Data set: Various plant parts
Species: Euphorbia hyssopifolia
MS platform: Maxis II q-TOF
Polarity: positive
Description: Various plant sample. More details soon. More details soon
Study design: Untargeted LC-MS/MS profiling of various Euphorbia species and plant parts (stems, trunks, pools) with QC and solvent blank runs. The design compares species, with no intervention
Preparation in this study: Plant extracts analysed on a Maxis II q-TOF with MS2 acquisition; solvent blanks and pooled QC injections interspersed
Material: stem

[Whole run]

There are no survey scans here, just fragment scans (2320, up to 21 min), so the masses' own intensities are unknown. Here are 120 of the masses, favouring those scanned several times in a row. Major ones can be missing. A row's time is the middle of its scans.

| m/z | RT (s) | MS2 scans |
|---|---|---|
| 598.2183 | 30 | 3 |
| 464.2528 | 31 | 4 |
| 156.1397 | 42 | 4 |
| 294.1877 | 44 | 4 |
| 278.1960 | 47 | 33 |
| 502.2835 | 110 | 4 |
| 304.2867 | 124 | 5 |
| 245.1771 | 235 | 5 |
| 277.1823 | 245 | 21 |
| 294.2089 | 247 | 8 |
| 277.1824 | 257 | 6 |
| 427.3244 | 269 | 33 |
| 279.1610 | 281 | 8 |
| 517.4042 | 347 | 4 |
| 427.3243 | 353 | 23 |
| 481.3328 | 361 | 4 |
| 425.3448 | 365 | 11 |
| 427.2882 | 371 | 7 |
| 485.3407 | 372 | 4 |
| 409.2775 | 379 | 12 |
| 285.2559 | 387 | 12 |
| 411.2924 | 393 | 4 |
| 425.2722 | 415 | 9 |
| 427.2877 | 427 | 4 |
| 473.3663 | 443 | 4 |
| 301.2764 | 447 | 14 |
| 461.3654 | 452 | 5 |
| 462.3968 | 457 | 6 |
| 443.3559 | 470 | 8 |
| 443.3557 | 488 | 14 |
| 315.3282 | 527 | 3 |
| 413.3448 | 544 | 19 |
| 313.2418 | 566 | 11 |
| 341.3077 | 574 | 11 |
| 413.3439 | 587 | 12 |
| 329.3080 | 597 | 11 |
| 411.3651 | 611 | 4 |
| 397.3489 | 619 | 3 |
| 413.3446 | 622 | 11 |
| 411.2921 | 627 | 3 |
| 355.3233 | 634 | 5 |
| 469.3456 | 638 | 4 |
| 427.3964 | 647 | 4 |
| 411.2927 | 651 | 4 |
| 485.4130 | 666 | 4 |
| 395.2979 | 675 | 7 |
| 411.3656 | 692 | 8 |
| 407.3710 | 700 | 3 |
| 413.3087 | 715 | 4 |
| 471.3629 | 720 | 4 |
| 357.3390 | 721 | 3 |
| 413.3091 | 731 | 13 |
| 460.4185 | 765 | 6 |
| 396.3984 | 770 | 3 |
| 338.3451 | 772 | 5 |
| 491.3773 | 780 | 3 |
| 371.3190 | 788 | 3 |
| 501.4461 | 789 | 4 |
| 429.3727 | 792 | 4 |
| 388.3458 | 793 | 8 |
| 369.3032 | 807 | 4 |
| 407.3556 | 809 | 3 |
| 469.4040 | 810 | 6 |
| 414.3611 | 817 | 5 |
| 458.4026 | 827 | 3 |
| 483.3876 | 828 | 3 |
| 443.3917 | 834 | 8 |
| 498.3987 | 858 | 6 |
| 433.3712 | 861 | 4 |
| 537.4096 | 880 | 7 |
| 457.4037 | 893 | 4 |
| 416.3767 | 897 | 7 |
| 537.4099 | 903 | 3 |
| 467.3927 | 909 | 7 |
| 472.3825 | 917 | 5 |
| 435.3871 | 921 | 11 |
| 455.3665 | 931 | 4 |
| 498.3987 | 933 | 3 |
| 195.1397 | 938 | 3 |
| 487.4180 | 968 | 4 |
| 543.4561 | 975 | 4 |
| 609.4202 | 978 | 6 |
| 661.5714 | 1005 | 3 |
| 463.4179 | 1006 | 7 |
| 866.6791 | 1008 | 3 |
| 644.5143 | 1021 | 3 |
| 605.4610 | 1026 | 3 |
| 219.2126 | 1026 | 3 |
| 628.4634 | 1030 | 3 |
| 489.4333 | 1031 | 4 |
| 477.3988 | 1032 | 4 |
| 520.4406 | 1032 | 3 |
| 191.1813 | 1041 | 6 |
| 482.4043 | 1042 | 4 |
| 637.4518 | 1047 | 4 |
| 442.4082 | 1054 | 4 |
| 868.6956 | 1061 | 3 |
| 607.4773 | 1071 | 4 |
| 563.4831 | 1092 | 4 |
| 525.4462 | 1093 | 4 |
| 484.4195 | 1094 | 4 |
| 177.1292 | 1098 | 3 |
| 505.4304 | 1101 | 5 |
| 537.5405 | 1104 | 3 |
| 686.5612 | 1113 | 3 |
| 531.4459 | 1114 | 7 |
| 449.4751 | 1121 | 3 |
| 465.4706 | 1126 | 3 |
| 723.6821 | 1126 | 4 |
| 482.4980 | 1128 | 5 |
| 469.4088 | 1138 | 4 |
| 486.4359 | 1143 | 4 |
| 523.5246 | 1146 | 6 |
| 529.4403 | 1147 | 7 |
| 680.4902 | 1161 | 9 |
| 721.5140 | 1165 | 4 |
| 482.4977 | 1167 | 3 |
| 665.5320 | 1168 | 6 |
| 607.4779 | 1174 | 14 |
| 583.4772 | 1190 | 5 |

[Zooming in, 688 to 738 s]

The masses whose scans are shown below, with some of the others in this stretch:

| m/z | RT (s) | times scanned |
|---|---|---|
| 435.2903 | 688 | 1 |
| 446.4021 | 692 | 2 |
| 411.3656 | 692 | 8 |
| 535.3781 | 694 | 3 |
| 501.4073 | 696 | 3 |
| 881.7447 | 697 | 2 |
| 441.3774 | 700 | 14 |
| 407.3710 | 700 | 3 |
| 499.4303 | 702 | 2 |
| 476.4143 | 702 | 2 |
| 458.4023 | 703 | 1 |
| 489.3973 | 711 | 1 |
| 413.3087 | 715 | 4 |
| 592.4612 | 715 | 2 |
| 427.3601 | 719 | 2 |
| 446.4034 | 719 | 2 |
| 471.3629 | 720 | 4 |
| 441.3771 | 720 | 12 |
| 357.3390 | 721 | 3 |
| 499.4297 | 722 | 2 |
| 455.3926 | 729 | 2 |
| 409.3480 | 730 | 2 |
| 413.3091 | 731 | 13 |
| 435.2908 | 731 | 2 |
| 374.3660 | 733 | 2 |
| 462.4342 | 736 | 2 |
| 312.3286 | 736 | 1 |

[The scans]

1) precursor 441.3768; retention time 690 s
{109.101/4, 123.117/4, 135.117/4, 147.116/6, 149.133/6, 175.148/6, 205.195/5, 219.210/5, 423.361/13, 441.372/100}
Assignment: Peaks explained: 423.361 C30H47O+, 219.210 C16H27+, 205.195 C15H25+, 175.148 C13H19+, 109.101 C8H13+. Ion formula C30H49O2+; adduct and structure open. Estimated probability 1.00.

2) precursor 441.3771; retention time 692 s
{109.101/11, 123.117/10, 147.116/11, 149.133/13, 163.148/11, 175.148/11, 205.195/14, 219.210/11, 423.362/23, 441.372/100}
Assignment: Peaks explained: 423.362 C30H47O+, 219.210 C16H27+, 205.195 C15H25+, 109.101 C8H13+. Ion formula C30H49O2+; adduct and structure open. Estimated probability 1.00.

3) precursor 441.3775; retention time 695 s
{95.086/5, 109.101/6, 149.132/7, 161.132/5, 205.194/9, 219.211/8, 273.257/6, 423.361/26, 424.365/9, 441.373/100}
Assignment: Assigned ions: 423.361 C30H47O+, 205.194 C15H25+. Ion formula C30H49O2+; adduct and structure open. Estimated probability 1.00.

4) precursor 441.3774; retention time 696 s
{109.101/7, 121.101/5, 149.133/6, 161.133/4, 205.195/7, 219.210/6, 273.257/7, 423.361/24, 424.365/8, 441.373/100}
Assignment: Assigned ions: 423.361 C30H47O+, 205.195 C15H25+. Ion formula C30H49O2+; adduct and structure open. Estimated probability 1.00.

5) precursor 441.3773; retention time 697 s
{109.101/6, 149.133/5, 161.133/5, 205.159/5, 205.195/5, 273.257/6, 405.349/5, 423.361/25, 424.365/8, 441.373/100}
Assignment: Peaks explained: 423.361 C30H47O+, 273.257 C20H33+, 109.101 C8H13+. Ion C30H49O2+, likely [M+H]+ of C30H48O2; structure open. Estimated probability 0.94.

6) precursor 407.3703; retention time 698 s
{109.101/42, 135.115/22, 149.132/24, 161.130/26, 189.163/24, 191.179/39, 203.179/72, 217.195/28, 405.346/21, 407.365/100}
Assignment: Fragment formulas: 217.195 C16H25+, 191.179 C14H23+, 189.163 C14H21+, 109.101 C8H13+. Ion formula C30H47+; adduct and structure open. Estimated probability 0.96.
Ranked candidates for C30H50O2 [M+H-2H2O]+: Betulin, C=C(C)C1CCC2(CO)CCC3(C)C(CCC4C5(C)CCC(O)C(C)(C)C5CCC43C)C12 (0.13); none of these (0.87)

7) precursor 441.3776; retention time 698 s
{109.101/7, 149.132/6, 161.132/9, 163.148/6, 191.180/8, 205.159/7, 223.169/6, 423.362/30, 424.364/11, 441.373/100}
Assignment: Peaks explained: 423.362 C30H47O+, 191.180 C14H23+, 161.132 C12H17+, 109.101 C8H13+. Ion formula C30H49O2+; adduct and structure open. Estimated probability 1.00. Class: Prenol lipids.

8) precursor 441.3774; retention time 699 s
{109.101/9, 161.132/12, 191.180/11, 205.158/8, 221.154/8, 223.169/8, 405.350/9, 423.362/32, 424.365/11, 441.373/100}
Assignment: Assigned product ions: 423.362 C30H47O+, 191.180 C14H23+, 161.132 C12H17+. Ion formula C30H49O2+; adduct and structure open. Estimated probability 1.00.

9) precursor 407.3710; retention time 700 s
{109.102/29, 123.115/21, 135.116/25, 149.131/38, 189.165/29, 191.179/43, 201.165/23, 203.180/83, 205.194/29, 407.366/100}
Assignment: Ion formula C30H47+; adduct and structure open. Estimated probability 1.00.

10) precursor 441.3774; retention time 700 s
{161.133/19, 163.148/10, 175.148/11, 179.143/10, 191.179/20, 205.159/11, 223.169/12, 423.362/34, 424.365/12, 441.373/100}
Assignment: Peaks explained: 423.362 C30H47O+, 191.179 C14H23+. Ion formula C30H49O2+; adduct and structure open. Estimated probability 1.00.

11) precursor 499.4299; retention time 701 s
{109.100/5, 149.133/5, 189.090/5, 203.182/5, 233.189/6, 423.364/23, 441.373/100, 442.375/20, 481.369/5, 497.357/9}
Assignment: Ion formula C32H55N2O2+; adduct and structure open. Another ion of the same compound would help confirm this. Estimated probability 0.91.

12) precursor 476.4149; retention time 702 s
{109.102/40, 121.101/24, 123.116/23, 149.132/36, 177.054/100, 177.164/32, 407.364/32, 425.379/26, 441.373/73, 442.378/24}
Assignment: Assigned ions: 441.373 C30H49O2+, 177.054 C10H9O3+. Ion C30H54NO3+, likely [M+NH4]+ of C30H50O3; structure open. Estimated probability 0.91.

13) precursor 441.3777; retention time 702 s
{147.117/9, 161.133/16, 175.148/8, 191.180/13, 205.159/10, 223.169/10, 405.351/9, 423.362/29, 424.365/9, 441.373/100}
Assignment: Assigned ions: 423.362 C30H47O+, 223.169 C14H23O2+, 191.180 C14H23+, 161.133 C12H17+. Ion formula C30H49O2+; adduct and structure open. Estimated probability 1.00. Class: Prenol lipids.

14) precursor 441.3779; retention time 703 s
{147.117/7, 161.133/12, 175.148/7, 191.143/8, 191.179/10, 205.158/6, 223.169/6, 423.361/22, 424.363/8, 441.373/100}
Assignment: Ion formula C30H49O2+; adduct and structure open. Estimated probability 1.00.

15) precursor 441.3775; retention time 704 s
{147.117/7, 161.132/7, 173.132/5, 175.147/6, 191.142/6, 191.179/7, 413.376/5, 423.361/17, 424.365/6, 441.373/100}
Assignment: Fragment formulas: 423.361 C30H47O+, 161.132 C12H17+. Ion formula C30H49O2+; adduct and structure open. Estimated probability 1.00. Class: Prenol lipids.

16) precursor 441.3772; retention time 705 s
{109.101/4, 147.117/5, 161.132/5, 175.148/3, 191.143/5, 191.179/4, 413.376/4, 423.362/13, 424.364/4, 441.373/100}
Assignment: Assigned product ions: 423.362 C30H47O+, 413.376 C29H49O+, 191.179 C14H23+, 191.143 C13H19O+, 161.132 C12H17+, 109.101 C8H13+. Ion formula C30H49O2+; adduct and structure open. Estimated probability 1.00.

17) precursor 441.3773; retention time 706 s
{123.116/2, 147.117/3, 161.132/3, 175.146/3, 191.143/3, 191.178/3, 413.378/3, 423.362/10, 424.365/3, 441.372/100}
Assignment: Assigned ions: 423.362 C30H47O+, 191.143 C13H19O+, 161.132 C12H17+. Ion formula C30H49O2+; adduct and structure open. Estimated probability 1.00. Class: Prenol lipids.

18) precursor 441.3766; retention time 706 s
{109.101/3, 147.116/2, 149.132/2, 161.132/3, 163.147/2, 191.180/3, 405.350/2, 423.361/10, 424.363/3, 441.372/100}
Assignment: Peaks explained: 423.361 C30H47O+, 161.132 C12H17+. Ion formula C30H49O2+; adduct and structure open. Estimated probability 1.00.

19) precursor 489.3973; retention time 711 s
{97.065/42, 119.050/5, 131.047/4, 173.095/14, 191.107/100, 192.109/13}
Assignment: Assigned ions: 191.107 C12H15O2+, 119.050 C8H7O+, 97.065 C6H9O+. Best ion formula, uncertain: C31H53O4+. Estimated probability 0.64.

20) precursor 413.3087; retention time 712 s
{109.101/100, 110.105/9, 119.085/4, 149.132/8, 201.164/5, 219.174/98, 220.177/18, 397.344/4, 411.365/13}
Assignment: Fragments: 219.174 C15H23O+, 109.101 C8H13+. Best ion formula, uncertain: C27H41O3+. Estimated probability 0.85.
Ranked candidates for C27H40O3 [M+H]+: CCCCC=CC(C)=CC=CC(=O)OC1CCC2CC(=O)C(=C(C)C)CC2(C)C1C (in silico) (0.08); CC=CCCC=CCCC=CC(=O)OC(=O)C=C(C)CCC=C(C)CCC=C(C)C (0.06); none of these (0.86)

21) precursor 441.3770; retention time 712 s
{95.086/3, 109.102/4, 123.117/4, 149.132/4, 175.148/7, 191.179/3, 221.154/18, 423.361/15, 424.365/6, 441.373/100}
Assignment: Fragments: 423.361 C30H47O+, 221.154 C14H21O2+, 175.148 C13H19+. Ion formula C30H49O2+; adduct and structure open. Estimated probability 1.00.

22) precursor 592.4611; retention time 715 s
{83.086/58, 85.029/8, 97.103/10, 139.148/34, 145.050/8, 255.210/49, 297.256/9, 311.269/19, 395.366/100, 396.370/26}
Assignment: Peaks explained: 395.366 C29H47+, 255.210 C19H27+, 139.148 C10H19+, 83.086 C6H11+. Likely Stigmasterol glucoside, CCC(C=CC(C)C1CCC2C3CC=C4CC(OC5OC(CO)C(O)C(O)C5O)CCC4(C)C3CCC12C)C(C)C or a close isomer (C35H58O6, [M+NH4]+). Estimated probability 0.74.

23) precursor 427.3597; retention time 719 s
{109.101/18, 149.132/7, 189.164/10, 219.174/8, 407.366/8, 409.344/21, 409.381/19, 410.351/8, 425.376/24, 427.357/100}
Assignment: Losses from the precursor: H2O to 409.344. Ion formula C29H47O2+; adduct and structure open. Estimated probability 0.95.

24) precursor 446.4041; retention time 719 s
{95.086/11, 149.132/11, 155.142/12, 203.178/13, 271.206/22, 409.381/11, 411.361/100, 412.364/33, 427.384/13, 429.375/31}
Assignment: Peaks explained: 411.361 C29H47O+, 155.142 C10H19O+, 95.086 C7H11+. Ion C29H52NO2+, likely [M+NH4]+ of C29H48O2; structure open. Estimated probability 0.94. Class: Steroids and steroid derivatives.

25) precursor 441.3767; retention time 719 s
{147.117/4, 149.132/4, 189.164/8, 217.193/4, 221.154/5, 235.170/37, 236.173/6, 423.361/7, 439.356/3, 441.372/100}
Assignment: Peaks explained: 423.361 C30H47O+, 235.170 C15H23O2+, 221.154 C14H21O2+, 189.164 C14H21+. Ion C30H49O2+, likely [M+H]+ of C30H48O2; structure open. Estimated probability 0.94.

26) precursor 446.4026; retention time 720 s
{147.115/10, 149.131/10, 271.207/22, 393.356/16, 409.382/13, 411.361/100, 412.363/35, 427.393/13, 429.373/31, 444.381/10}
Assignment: Assigned product ions: 429.373 C29H49O2+, 411.361 C29H47O+. Ion C29H52NO2+, likely [M+NH4]+ of C29H48O2; structure open. Estimated probability 0.95.

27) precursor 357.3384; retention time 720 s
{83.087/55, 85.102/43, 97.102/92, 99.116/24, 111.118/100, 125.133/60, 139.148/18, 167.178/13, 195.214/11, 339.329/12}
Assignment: By mass alone: 139.148 C10H19+, 125.133 C9H17+, 99.116 C7H15+, 97.102 C7H13+. No confident formula. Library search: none.

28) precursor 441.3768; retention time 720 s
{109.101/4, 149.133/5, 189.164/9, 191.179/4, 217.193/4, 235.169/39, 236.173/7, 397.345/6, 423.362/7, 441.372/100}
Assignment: Ion C30H49O2+, likely [M+H]+ of C30H48O2; structure open. Estimated probability 0.95. Class: Prenol lipids.

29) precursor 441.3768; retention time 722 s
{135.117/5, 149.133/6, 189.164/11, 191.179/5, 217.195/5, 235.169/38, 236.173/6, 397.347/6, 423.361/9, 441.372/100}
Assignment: Assigned ions: 423.361 C30H47O+, 397.347 C28H45O+, 235.169 C15H23O2+, 217.195 C16H25+, 191.179 C14H23+, 189.164 C14H21+. Ion C30H49O2+, likely [M+H]+ of C30H48O2; structure open. Estimated probability 0.95.

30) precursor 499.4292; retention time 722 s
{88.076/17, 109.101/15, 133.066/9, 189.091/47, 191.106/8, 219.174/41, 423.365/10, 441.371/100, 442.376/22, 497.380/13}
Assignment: Best ion formula, uncertain: C32H55N2O2+. Another ion of the same compound would help confirm this. Estimated probability 0.54.

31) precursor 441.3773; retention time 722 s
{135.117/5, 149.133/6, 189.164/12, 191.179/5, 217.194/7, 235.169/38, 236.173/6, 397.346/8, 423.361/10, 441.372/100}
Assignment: Peaks explained: 423.361 C30H47O+, 235.169 C15H23O2+, 189.164 C14H21+. Ion C30H49O2+, likely [M+H]+ of C30H48O2; structure open. Estimated probability 0.95.

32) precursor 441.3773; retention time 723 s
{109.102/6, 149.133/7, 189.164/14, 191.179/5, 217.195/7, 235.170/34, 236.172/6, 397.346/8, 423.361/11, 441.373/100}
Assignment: Ion C30H49O2+, likely [M+H]+ of C30H48O2; structure open. Estimated probability 0.95.

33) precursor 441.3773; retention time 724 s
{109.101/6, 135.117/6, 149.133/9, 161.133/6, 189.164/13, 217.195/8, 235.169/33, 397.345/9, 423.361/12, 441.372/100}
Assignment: Fragments: 235.169 C15H23O2+, 189.164 C14H21+. Ion C30H49O2+, likely [M+H]+ of C30H48O2; structure open. Estimated probability 0.95. Class: Prenol lipids.

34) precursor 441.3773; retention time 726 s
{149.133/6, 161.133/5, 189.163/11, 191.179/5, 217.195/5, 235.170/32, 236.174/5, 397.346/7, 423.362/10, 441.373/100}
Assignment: Fragment formulas: 423.362 C30H47O+, 235.170 C15H23O2+, 189.163 C14H21+. Ion C30H49O2+, likely [M+H]+ of C30H48O2; structure open. Estimated probability 0.95.

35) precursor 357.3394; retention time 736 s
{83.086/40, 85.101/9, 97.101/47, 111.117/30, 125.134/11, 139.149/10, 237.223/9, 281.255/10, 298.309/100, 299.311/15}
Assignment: Assigned product ions: 139.149 C10H19+, 111.117 C8H15+, 97.101 C7H13+, 85.101 C6H13+, 83.086 C6H11+. Ion C22H45O3+, likely [M+H]+ of C22H44O3; structure open.

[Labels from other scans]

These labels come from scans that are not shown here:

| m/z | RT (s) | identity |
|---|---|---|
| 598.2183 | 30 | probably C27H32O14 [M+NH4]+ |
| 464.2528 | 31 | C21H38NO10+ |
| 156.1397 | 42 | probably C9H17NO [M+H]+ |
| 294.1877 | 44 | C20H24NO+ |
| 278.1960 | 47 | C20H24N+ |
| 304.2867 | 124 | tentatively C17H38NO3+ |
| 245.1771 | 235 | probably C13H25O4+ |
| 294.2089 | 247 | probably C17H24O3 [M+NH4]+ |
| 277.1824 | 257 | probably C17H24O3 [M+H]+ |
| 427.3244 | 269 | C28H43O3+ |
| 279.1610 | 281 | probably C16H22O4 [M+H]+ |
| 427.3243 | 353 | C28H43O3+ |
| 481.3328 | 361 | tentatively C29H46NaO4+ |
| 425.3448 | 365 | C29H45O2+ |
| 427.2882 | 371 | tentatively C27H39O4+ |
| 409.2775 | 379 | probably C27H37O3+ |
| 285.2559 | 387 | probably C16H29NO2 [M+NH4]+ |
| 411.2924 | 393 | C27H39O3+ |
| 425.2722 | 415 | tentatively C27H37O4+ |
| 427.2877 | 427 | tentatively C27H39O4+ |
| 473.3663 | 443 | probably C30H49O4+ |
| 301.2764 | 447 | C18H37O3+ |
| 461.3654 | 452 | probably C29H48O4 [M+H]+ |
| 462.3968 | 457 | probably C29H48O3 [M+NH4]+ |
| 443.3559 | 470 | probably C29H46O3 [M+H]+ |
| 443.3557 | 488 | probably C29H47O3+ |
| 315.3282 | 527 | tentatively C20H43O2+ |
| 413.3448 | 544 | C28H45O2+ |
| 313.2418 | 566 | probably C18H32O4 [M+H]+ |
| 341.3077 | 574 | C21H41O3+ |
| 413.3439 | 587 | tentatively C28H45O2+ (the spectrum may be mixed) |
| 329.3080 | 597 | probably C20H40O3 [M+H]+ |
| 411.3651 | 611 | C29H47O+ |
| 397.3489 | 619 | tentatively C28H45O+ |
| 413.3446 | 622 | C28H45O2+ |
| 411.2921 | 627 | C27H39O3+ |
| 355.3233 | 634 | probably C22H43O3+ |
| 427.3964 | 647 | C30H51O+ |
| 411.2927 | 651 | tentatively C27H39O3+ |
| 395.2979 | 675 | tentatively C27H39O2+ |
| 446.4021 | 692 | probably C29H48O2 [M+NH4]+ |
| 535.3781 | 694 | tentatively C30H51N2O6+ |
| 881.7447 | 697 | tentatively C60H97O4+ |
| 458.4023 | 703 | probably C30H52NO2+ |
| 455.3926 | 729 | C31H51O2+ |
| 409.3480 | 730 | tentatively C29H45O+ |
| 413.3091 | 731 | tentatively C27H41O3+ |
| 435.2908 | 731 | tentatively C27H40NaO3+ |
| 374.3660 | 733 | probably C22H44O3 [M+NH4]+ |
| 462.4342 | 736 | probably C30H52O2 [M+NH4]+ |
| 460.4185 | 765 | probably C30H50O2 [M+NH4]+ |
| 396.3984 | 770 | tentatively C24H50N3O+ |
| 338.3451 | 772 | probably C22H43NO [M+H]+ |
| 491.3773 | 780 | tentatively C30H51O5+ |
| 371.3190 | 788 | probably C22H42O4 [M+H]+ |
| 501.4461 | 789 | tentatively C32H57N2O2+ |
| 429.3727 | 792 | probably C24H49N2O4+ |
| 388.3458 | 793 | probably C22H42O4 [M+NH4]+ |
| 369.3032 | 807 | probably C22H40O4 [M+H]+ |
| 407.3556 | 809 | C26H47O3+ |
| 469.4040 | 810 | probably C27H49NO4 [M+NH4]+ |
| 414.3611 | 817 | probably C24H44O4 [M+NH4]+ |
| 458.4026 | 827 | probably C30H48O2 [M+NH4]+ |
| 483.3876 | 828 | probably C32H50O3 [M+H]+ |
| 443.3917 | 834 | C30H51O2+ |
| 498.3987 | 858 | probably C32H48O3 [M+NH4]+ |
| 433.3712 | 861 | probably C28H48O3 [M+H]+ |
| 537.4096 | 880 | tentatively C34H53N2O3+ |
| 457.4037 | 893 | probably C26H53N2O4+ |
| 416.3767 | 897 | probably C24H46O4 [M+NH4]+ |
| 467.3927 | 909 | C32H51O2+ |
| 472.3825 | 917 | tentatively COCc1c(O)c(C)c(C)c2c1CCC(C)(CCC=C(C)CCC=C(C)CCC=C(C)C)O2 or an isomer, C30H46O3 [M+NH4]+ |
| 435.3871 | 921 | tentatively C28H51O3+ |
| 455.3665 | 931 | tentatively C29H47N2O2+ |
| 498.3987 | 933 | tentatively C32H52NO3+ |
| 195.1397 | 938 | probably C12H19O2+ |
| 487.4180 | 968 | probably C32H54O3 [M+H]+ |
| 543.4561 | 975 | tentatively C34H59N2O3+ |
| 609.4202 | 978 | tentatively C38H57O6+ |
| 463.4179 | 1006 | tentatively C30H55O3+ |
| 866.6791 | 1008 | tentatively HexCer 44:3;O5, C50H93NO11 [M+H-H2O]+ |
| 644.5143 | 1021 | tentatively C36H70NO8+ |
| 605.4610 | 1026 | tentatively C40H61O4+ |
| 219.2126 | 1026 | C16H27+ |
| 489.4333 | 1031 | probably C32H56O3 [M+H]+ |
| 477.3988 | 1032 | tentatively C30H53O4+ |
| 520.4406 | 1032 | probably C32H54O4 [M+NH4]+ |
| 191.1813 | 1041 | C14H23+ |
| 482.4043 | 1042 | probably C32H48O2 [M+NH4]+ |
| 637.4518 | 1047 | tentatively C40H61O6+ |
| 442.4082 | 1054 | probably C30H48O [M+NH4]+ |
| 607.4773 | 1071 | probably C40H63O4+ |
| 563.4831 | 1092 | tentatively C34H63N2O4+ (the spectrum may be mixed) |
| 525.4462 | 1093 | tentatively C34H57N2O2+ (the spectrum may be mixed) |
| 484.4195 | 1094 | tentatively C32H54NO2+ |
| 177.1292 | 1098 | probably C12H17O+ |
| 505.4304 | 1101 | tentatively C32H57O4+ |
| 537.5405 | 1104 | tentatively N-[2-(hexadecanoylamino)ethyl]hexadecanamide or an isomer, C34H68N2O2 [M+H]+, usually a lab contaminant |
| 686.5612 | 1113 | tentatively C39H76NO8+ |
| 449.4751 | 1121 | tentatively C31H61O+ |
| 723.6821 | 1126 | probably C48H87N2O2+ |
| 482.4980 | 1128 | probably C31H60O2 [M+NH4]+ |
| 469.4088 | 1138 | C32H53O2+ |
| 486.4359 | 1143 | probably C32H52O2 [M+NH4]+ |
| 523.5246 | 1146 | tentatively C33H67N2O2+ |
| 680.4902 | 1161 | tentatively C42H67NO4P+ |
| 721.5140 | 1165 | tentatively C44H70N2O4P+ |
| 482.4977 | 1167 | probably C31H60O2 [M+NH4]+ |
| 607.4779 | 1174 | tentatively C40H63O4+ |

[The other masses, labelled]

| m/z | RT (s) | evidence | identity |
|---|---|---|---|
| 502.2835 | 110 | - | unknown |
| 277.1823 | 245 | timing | probably [M+H]+ of the molecule that gives 294.2089 (C17H24O3) |
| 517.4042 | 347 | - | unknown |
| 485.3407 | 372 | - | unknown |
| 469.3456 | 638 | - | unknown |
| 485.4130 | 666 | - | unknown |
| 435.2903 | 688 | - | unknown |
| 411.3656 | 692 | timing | probably [M+H-H2O]+ of the molecule that gives 446.4021 (C29H48O2) |
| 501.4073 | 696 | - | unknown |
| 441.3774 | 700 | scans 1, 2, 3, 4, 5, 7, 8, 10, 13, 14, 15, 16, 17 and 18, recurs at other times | probably C30H48O2 [M+H]+ (perhaps background, or a peak's tail) |
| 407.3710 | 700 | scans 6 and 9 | C30H47+ |
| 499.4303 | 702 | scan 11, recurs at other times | probably C32H55N2O2+ (perhaps background, or a peak's tail) |
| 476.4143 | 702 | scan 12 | probably C30H50O3 [M+NH4]+ |
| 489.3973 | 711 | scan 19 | tentatively C31H53O4+ |
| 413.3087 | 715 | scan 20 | tentatively C27H41O3+ |
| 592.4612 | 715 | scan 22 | likely Stigmasterol glucoside or an isomer, C35H58O6 [M+NH4]+ |
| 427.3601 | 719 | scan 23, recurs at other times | C29H47O2+ (perhaps background, or a peak's tail) |
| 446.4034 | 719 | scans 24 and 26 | probably C29H48O2 [M+NH4]+ |
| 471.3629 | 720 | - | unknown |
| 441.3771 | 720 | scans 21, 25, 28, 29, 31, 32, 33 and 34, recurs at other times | probably C30H48O2 [M+H]+ (perhaps background, or a peak's tail) |
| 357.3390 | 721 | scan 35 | probably C22H44O3 [M+H]+ |
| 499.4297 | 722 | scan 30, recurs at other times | tentatively C32H55N2O2+ (perhaps background, or a peak's tail) |
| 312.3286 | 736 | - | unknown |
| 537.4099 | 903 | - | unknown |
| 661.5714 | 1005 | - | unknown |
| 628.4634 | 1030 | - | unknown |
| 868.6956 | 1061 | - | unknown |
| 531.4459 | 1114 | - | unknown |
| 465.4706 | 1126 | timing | probably [M+H]+ of the molecule that gives 482.4980 (C31H60O2) |
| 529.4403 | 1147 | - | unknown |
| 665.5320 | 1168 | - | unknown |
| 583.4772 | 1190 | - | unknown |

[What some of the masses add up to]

- At 247 s, 2 masses probably come from one molecule, C17H24O3: 294.2089 [M+NH4]+ and 277.1823 [M+H]+.
- At 692 s, 2 masses probably come from one molecule, C29H48O2: 446.4021 [M+NH4]+ and 411.3656 [M+H-H2O]+.
- At 1128 s, 2 masses probably come from one molecule, C31H60O2: 482.4980 [M+NH4]+ and 465.4706 [M+H]+.